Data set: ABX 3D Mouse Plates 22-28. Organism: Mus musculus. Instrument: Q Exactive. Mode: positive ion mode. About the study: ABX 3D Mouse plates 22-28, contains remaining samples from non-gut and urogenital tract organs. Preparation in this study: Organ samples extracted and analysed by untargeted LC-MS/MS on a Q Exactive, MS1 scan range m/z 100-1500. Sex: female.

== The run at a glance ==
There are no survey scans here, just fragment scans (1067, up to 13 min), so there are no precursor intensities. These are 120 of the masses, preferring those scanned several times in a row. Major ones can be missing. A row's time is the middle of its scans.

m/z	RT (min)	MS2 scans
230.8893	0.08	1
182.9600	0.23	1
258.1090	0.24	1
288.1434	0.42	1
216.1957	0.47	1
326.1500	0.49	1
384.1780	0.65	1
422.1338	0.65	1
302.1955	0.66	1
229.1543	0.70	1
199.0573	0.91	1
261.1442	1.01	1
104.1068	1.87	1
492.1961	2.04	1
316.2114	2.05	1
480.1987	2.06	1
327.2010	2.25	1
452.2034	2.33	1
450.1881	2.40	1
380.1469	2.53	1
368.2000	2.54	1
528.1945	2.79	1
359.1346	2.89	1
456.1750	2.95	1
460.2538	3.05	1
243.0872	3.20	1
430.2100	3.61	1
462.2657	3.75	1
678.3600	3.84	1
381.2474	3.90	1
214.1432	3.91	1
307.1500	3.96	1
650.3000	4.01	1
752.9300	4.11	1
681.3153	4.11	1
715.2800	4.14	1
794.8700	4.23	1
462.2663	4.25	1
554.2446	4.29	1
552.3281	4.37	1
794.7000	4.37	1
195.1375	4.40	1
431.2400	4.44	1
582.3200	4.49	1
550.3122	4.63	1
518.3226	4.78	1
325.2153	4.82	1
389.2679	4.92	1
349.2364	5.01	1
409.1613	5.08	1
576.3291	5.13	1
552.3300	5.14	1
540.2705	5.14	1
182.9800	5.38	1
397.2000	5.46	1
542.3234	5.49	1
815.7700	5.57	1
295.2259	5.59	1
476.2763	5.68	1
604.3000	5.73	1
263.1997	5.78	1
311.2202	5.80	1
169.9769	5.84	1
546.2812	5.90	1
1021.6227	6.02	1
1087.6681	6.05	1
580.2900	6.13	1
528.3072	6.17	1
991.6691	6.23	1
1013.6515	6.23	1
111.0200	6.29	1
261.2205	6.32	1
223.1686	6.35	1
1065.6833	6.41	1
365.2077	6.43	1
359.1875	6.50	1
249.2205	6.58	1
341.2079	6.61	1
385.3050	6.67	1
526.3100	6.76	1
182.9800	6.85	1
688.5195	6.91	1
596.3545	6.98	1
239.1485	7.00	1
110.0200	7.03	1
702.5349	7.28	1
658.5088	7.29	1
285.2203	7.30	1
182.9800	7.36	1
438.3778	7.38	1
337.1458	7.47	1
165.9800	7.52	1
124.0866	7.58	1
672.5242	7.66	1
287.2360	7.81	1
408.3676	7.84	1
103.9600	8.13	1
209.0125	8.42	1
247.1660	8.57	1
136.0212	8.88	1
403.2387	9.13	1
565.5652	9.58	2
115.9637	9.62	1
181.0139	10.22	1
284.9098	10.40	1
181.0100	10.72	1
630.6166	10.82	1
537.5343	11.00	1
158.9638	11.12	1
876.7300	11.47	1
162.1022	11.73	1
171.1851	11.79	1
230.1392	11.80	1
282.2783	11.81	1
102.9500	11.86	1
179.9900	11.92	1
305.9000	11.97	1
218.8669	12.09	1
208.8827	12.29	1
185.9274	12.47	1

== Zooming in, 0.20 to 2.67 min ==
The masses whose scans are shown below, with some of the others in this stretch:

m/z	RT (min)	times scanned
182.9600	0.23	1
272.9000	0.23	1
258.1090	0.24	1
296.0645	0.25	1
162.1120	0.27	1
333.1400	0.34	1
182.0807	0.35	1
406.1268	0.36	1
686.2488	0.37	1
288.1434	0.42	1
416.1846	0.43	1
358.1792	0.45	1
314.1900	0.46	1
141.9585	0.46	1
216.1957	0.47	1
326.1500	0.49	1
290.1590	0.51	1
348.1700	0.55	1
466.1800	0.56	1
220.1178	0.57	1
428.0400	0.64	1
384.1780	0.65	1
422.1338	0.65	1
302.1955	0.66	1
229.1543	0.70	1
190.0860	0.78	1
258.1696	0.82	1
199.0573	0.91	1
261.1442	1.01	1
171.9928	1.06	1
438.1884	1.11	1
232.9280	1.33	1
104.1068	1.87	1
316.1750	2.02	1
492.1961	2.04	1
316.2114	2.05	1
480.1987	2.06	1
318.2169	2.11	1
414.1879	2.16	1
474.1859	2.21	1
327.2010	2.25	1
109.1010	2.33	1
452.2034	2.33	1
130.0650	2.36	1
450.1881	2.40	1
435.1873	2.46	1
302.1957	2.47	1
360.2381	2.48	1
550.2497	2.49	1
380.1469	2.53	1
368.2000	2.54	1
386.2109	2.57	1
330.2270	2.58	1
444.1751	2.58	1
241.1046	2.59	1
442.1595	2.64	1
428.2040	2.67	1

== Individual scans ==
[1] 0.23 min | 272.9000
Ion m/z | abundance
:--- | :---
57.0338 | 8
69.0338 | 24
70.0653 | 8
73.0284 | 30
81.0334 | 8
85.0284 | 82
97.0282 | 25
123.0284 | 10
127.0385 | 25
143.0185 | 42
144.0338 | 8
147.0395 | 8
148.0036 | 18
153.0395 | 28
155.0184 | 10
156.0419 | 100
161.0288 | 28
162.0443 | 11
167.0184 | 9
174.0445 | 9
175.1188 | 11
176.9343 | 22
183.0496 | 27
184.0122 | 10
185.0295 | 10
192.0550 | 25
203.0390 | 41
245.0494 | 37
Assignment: Low-mass fragments fit 70.0653 C4H8N+, 69.0338 C4H5O+, 57.0338 C3H5O+.

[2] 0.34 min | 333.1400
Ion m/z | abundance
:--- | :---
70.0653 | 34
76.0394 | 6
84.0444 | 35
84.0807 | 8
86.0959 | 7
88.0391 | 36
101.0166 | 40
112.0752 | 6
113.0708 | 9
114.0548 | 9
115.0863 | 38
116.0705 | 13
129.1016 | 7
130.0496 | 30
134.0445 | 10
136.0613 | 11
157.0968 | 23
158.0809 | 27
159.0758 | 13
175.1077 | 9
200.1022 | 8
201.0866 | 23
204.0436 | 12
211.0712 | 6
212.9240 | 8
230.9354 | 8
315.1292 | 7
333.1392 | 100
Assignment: Ion C12H21N4O7+, likely [M+H]+ of C12H20N4O7; structure open.
Peaks:
70.0653: C4H8N+
76.0394: C2H6NO2+
84.0444: C4H6NO+
84.0807: C5H10N+
86.0959: C5H12N+
88.0391: C3H6NO2+
112.0752: C6H10NO+
113.0708: C5H9N2O+
114.0548: C5H8NO2+
115.0863: C5H11N2O+
116.0705: C5H10NO2+
129.1016: C6H13N2O+
130.0496: C5H8NO3+
134.0445: C4H8NO4+
157.0968: C7H13N2O2+
158.0809: C7H12NO3+
159.0758: C6H11N2O3+
175.1077: C7H15N2O3+
200.1022: C8H14N3O3+
201.0866: C8H13N2O4+
211.0712: C9H11N2O4+
315.1292: C12H19N4O6+ (H2O lost)
333.1392: C12H21N4O7+ (precursor)
Structure candidates for C12H20N4O7 [M+H]+, most likely first:
22% CC(=O)NC(CCCNC(=N)NC(CC(=O)O)C(=O)O)C(=O)O (in silico)
78% something else

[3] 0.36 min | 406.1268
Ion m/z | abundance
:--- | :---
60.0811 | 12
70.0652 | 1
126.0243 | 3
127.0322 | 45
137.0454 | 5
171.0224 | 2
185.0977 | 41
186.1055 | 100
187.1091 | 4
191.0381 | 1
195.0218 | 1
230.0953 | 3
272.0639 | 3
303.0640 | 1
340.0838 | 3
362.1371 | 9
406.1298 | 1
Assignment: Ion formula probably C15H24N3O8S+.
Peaks:
60.0811: C3H10N+
127.0322: C5H7N2S+
186.1055: C8H16N3S+
362.1371: C14H24N3O6S+ (CO2 lost)
406.1298: C15H24N3O8S+ (precursor)

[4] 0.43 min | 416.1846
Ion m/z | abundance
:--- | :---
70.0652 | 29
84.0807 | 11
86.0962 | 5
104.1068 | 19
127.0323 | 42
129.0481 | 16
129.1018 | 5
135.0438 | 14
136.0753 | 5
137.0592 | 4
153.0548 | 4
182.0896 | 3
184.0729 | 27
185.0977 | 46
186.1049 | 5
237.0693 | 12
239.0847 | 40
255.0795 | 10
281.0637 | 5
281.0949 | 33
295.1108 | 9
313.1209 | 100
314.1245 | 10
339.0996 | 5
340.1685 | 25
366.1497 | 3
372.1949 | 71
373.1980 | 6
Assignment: Neutral losses: CO2 to 372.1949. Low-mass fragments fit 104.1068 C5H14NO+, 84.0807 C5H10N+, 70.0652 C4H8N+. Possible markers: 104.1068 (choline), 70.0652 (proline immonium).

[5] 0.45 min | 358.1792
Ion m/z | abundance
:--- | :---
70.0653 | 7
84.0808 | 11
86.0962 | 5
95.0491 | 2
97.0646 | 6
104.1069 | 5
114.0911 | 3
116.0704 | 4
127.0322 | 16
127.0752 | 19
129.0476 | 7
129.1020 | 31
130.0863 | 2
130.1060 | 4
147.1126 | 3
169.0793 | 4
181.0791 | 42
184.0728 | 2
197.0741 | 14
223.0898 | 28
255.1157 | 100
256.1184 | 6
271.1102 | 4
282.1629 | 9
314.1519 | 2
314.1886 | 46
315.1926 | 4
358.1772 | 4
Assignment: Neutral losses: CO2 to 314.1886. Low-mass fragments fit 129.1020 C6H13N2O+, 127.0752 C7H11O2+, 104.1069 C5H14NO+, 97.0646 C6H9O+, 84.0808 C5H10N+, 70.0653 C4H8N+. Formula candidates: C16H28N3O4S+, score 0.14.

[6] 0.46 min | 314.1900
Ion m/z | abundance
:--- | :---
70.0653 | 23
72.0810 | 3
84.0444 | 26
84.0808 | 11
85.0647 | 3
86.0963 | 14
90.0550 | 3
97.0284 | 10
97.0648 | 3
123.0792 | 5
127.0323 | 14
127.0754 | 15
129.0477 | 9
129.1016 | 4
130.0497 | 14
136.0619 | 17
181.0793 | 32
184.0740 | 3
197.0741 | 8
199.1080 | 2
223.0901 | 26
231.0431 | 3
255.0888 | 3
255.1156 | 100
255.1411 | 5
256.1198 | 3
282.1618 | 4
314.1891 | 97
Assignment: Low-mass fragments fit 127.0754 C7H11O2+, 97.0284 C5H5O2+, 86.0963 C5H12N+, 84.0808 C5H10N+, 84.0444 C4H6NO+, 70.0653 C4H8N+. Possible markers: 84.0444 (glutamate or glutamine fragment), 70.0653 (proline immonium).

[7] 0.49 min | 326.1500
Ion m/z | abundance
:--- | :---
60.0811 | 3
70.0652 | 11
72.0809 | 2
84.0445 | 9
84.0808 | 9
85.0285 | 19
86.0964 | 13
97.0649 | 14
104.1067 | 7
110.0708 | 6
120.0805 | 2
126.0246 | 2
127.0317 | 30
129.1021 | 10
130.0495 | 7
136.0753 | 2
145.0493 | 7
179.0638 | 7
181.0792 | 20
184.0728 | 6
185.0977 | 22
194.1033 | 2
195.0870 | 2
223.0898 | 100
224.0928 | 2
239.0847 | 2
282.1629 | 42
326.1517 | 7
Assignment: Low-mass fragments fit 130.0495 C5H8NO3+, 129.1021 C6H13N2O+, 110.0708 C5H8N3+, 104.1067 C5H14NO+, 97.0649 C6H9O+, 86.0964 C5H12N+, 85.0285 C4H5O2+, 84.0808 C5H10N+, 84.0445 C4H6NO+, 70.0652 C4H8N+. Possible markers: 85.0285 (the acylcarnitine marker).

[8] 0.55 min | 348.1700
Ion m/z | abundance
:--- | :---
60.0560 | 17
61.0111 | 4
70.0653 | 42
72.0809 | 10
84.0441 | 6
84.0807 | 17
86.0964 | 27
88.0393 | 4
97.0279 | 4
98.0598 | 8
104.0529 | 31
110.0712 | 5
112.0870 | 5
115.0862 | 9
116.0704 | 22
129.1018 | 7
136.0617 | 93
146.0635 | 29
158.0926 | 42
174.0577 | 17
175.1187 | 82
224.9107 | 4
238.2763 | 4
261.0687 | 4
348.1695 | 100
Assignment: Ion formula probably C13H26N5O4S+.
Peaks:
61.0111: C2H5S+
70.0653: C4H8N+
72.0809: C4H10N+
84.0441: C4H6NO+
84.0807: C5H10N+
86.0964: C5H12N+
88.0393: C3H6NO2+
97.0279: C5H5O2+
98.0598: C5H8NO+
104.0529: C4H10NS+
110.0712: C5H8N3+
112.0870: C5H10N3+
115.0862: C5H11N2O+
116.0704: C5H10NO2+
129.1018: C6H13N2O+
136.0617: C5H6N5+
146.0635: C6H12NOS+
158.0926: C6H12N3O2+
174.0577: C7H12NO2S+
175.1187: C6H15N4O2+
348.1695: C13H26N5O4S+ (precursor)

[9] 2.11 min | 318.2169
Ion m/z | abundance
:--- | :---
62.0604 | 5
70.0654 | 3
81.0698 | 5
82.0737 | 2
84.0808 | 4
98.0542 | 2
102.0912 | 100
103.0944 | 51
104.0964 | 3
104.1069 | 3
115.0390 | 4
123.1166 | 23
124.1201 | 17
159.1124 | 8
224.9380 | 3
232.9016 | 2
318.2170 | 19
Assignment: Low-mass fragments fit 159.1124 C7H15N2O2+, 123.1166 C9H15+, 102.0912 C5H12NO+, 81.0698 C6H9+, 62.0604 C2H8NO+.

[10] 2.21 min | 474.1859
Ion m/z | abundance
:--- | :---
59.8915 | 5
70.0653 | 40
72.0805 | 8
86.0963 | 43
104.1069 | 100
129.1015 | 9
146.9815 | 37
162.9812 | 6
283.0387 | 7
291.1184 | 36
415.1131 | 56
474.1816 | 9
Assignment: Neutral losses: C3H9N to 415.1131. Low-mass fragments fit 104.1069 C5H14NO+, 86.0963 C5H12N+, 72.0805 C4H10N+, 70.0653 C4H8N+. Possible markers: 104.1069 (choline), 86.0963 (leucine or isoleucine immonium), 70.0653 (proline immonium).

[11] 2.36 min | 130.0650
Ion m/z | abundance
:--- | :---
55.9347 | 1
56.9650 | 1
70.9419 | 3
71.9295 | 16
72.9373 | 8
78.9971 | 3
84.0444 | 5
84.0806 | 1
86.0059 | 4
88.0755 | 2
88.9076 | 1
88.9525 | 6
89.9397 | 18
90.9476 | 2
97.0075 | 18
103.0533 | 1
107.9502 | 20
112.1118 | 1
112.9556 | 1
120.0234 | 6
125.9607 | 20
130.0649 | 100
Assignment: Ion formula probably C9H8N+.

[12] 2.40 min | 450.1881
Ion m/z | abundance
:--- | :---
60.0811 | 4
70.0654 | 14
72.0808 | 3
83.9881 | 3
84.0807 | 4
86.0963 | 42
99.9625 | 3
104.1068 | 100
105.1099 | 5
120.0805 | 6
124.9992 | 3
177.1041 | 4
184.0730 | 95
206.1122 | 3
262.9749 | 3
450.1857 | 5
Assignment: Low-mass fragments fit 120.0805 C8H10N+, 104.1068 C5H14NO+, 86.0963 C5H12N+, 70.0654 C4H8N+. Possible markers: 104.1068 (choline). Formula candidates: C19H33NO9P+, score 0.39.

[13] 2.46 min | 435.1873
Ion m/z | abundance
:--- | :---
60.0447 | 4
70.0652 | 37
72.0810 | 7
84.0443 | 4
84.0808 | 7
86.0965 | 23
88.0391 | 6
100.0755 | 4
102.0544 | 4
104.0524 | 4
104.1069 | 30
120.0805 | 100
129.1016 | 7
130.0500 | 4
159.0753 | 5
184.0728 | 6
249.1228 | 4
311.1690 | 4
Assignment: Low-mass fragments fit 120.0805 C8H10N+, 104.1069 C5H14NO+, 88.0391 C3H6NO2+, 86.0965 C5H12N+, 84.0808 C5H10N+, 72.0810 C4H10N+, 70.0652 C4H8N+. Possible markers: 120.0805 (phenylalanine immonium), 104.1069 (choline), 70.0652 (proline immonium).

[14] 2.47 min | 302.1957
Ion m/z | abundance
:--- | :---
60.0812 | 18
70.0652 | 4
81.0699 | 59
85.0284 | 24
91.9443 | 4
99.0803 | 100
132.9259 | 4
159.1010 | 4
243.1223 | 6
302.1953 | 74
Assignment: Ion C15H28NO5+, likely [M+H]+ of C15H27NO5; structure open.
Peaks:
60.0812: C3H10N+
81.0699: C6H9+
85.0284: C4H5O2+
99.0803: C6H11O+
159.1010: C8H15O3+
243.1223: C12H19O5+ (C3H9N lost)
302.1953: C15H28NO5+ (precursor)

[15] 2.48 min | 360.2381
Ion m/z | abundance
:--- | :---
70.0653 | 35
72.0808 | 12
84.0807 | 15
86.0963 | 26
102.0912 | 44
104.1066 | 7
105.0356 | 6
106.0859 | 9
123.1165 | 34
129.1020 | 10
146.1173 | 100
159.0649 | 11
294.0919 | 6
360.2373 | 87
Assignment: Ion C18H34NO6+, likely [M+H]+ of C18H33NO6; structure open.
Peaks:
70.0653: C4H8N+
72.0808: C4H10N+
84.0807: C5H10N+
86.0963: C5H12N+
102.0912: C5H12NO+
104.1066: C5H14NO+
106.0859: C4H12NO2+
123.1165: C9H15+
146.1173: C7H16NO2+
159.0649: C7H11O4+
360.2373: C18H34NO6+ (precursor)
Structure candidates for C18H33NO6 [M+H]+, most likely first:
4% COC(=O)CCC(=O)OC1CC(C)(C)N(OCC(C)(C)O)C(C)(C)C1
3% CC(C)(O)CON1C(C)(C)CC(OC(=O)CCCC(=O)O)CC1(C)C
3% CC1(C)CC(O)CC(C)(C)N1CCOCCOC(=O)CCCC(=O)O (in silico)
90% something else

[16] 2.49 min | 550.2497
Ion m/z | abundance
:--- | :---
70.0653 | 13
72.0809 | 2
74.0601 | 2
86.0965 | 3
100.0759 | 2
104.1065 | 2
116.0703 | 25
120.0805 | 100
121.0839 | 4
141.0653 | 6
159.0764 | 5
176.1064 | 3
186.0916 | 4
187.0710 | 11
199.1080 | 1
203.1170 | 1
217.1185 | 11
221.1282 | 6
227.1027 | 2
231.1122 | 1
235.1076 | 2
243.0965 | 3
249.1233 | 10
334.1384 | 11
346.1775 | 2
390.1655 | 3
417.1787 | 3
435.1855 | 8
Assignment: Ion C25H36N5O9+, likely [M+H]+ of C25H35N5O9; structure open.
Peaks:
70.0653: C4H8N+
116.0703: C5H10NO2+
120.0805: C8H10N+
141.0653: C6H9N2O2+
159.0764: C6H11N2O3+
187.0710: C7H11N2O4+
217.1185: C9H17N2O4+
221.1282: C12H17N2O2+
249.1233: C13H17N2O3+
334.1384: C16H20N3O5+
435.1855: C20H27N4O7+

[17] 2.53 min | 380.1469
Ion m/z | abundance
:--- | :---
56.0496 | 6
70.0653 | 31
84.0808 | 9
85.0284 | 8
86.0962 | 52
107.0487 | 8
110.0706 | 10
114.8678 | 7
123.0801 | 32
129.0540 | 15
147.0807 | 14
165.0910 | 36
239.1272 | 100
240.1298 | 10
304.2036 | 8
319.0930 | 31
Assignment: Low-mass fragments fit 165.0910 C10H13O2+, 123.0801 C8H11O+, 110.0706 C5H8N3+, 107.0487 C7H7O+, 86.0962 C5H12N+, 85.0284 C4H5O2+, 84.0808 C5H10N+, 70.0653 C4H8N+, 56.0496 C3H6N+. Possible markers: 86.0962 (leucine or isoleucine immonium), 70.0653 (proline immonium). Formula candidates: C20H23NNaO5+, score 0.08.

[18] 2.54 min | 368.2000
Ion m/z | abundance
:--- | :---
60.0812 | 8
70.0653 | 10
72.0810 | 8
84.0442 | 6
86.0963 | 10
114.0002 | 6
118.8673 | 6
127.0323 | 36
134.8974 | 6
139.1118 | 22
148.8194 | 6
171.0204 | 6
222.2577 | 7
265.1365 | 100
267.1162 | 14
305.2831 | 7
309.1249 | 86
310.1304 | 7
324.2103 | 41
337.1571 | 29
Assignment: Neutral losses: CH5N to 337.1571, CO2 to 324.2103. Low-mass fragments fit 139.1118 C9H15O+, 86.0963 C5H12N+, 84.0442 C4H6NO+, 72.0810 C4H10N+, 70.0653 C4H8N+, 60.0812 C3H10N+. Formula candidates: C18H30N3O3S+, score 0.10.

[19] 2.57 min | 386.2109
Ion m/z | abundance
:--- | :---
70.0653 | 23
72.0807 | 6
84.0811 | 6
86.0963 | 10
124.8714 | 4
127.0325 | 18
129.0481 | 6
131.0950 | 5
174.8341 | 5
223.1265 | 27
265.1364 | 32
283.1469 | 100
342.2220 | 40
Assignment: Neutral losses: CO2 to 342.2220. Low-mass fragments fit 86.0963 C5H12N+, 84.0811 C5H10N+, 72.0807 C4H10N+, 70.0653 C4H8N+. Possible markers: 70.0653 (proline immonium).

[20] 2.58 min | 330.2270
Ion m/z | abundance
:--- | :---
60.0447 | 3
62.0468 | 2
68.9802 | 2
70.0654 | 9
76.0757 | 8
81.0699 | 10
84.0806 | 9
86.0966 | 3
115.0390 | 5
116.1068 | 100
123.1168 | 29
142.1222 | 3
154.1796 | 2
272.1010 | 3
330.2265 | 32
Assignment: Ion C17H32NO5+, likely [M+H]+ of C17H31NO5; structure open. Class: Fatty Acyls.
Peaks:
70.0654: C4H8N+
76.0757: C3H10NO+
81.0699: C6H9+
84.0806: C5H10N+
115.0390: C5H7O3+
116.1068: C6H14NO+
123.1168: C9H15+
330.2265: C17H32NO5+ (precursor)
Structure candidates for C17H31NO5 [M+H]+, most likely first:
9% COCCN1C(C)(C)CC(OC(=O)CCCC(=O)O)CC1(C)C (in silico)
6% COCCN1C(C)(C)CC(OC(=O)CCC(=O)OC)CC1(C)C (in silico)
85% something else

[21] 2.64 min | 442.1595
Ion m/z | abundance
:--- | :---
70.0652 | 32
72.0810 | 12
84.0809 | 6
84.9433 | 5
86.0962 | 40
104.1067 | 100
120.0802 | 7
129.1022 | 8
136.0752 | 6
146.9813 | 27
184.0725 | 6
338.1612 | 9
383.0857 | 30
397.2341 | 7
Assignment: Neutral losses: C3H9N to 383.0857. Formula candidates: C22H24N3O7+, score 0.82. If right, neutral C22H23N3O7, [M+H]+. Under C22H24N3O7+: fragments: 383.0857 C19H15N2O7+, 136.0752 C8H10NO+, 129.1022 C6H13N2O+, 120.0802 C8H10N+, 104.1067 C5H14NO+, 86.0962 C5H12N+, 84.0809 C5H10N+, 72.0810 C4H10N+, 70.0652 C4H8N+.

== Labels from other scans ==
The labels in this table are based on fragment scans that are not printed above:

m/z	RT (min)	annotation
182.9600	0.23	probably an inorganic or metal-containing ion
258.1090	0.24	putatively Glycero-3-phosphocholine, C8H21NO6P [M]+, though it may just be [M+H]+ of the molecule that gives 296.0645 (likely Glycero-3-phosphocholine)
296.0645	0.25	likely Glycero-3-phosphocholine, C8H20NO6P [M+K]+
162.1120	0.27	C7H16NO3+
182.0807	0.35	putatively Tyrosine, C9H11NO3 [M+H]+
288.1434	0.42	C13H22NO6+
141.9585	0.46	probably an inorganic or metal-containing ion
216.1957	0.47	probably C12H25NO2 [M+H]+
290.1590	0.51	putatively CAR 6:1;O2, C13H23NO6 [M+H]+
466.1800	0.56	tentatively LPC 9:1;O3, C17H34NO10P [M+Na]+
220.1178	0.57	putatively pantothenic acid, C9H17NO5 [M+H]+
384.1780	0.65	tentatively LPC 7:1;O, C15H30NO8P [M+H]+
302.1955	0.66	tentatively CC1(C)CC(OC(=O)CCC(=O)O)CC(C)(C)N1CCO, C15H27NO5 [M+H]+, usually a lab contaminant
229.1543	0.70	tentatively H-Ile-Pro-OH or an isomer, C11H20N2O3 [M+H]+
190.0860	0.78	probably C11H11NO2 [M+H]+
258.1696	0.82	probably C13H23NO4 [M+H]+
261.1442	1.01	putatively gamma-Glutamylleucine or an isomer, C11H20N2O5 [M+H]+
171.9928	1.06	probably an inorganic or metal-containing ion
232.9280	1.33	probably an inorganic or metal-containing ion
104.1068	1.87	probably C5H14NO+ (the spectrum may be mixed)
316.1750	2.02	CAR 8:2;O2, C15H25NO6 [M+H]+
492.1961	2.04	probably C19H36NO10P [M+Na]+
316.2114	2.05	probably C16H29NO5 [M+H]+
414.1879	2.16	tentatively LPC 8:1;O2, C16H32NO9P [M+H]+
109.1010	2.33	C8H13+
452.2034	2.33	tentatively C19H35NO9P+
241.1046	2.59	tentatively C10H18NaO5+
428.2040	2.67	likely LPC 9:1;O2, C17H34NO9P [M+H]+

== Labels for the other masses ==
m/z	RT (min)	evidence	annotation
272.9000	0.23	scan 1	unlabelled
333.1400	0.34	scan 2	probably C12H20N4O7 [M+H]+
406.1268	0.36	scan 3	tentatively C15H24N3O8S+
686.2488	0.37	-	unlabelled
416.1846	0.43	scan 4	unlabelled
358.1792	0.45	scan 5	unlabelled
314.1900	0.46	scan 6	unlabelled
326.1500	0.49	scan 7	unlabelled
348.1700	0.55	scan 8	tentatively C13H26N5O4S+
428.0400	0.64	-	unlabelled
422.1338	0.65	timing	probably [M+K]+ of the molecule that gives 384.1780 (tentatively LPC 7:1;O)
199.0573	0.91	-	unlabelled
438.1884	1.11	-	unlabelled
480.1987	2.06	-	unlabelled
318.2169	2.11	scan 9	unlabelled
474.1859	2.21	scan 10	unlabelled
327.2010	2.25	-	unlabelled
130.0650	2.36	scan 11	tentatively C9H8N+
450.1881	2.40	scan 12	unlabelled
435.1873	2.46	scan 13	unlabelled
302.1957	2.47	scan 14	probably C15H27NO5 [M+H]+
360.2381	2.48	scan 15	probably C18H33NO6 [M+H]+
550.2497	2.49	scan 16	probably C25H35N5O9 [M+H]+
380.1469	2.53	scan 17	unlabelled
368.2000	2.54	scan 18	unlabelled
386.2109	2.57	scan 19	unlabelled
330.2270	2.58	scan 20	probably C17H31NO5 [M+H]+
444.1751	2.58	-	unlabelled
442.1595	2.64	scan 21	unlabelled

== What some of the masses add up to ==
- At 0.65 min, 2 masses probably come from one molecule, tentatively LPC 7:1;O (C15H30NO8P): 384.1780 [M+H]+ and 422.1338 [M+K]+.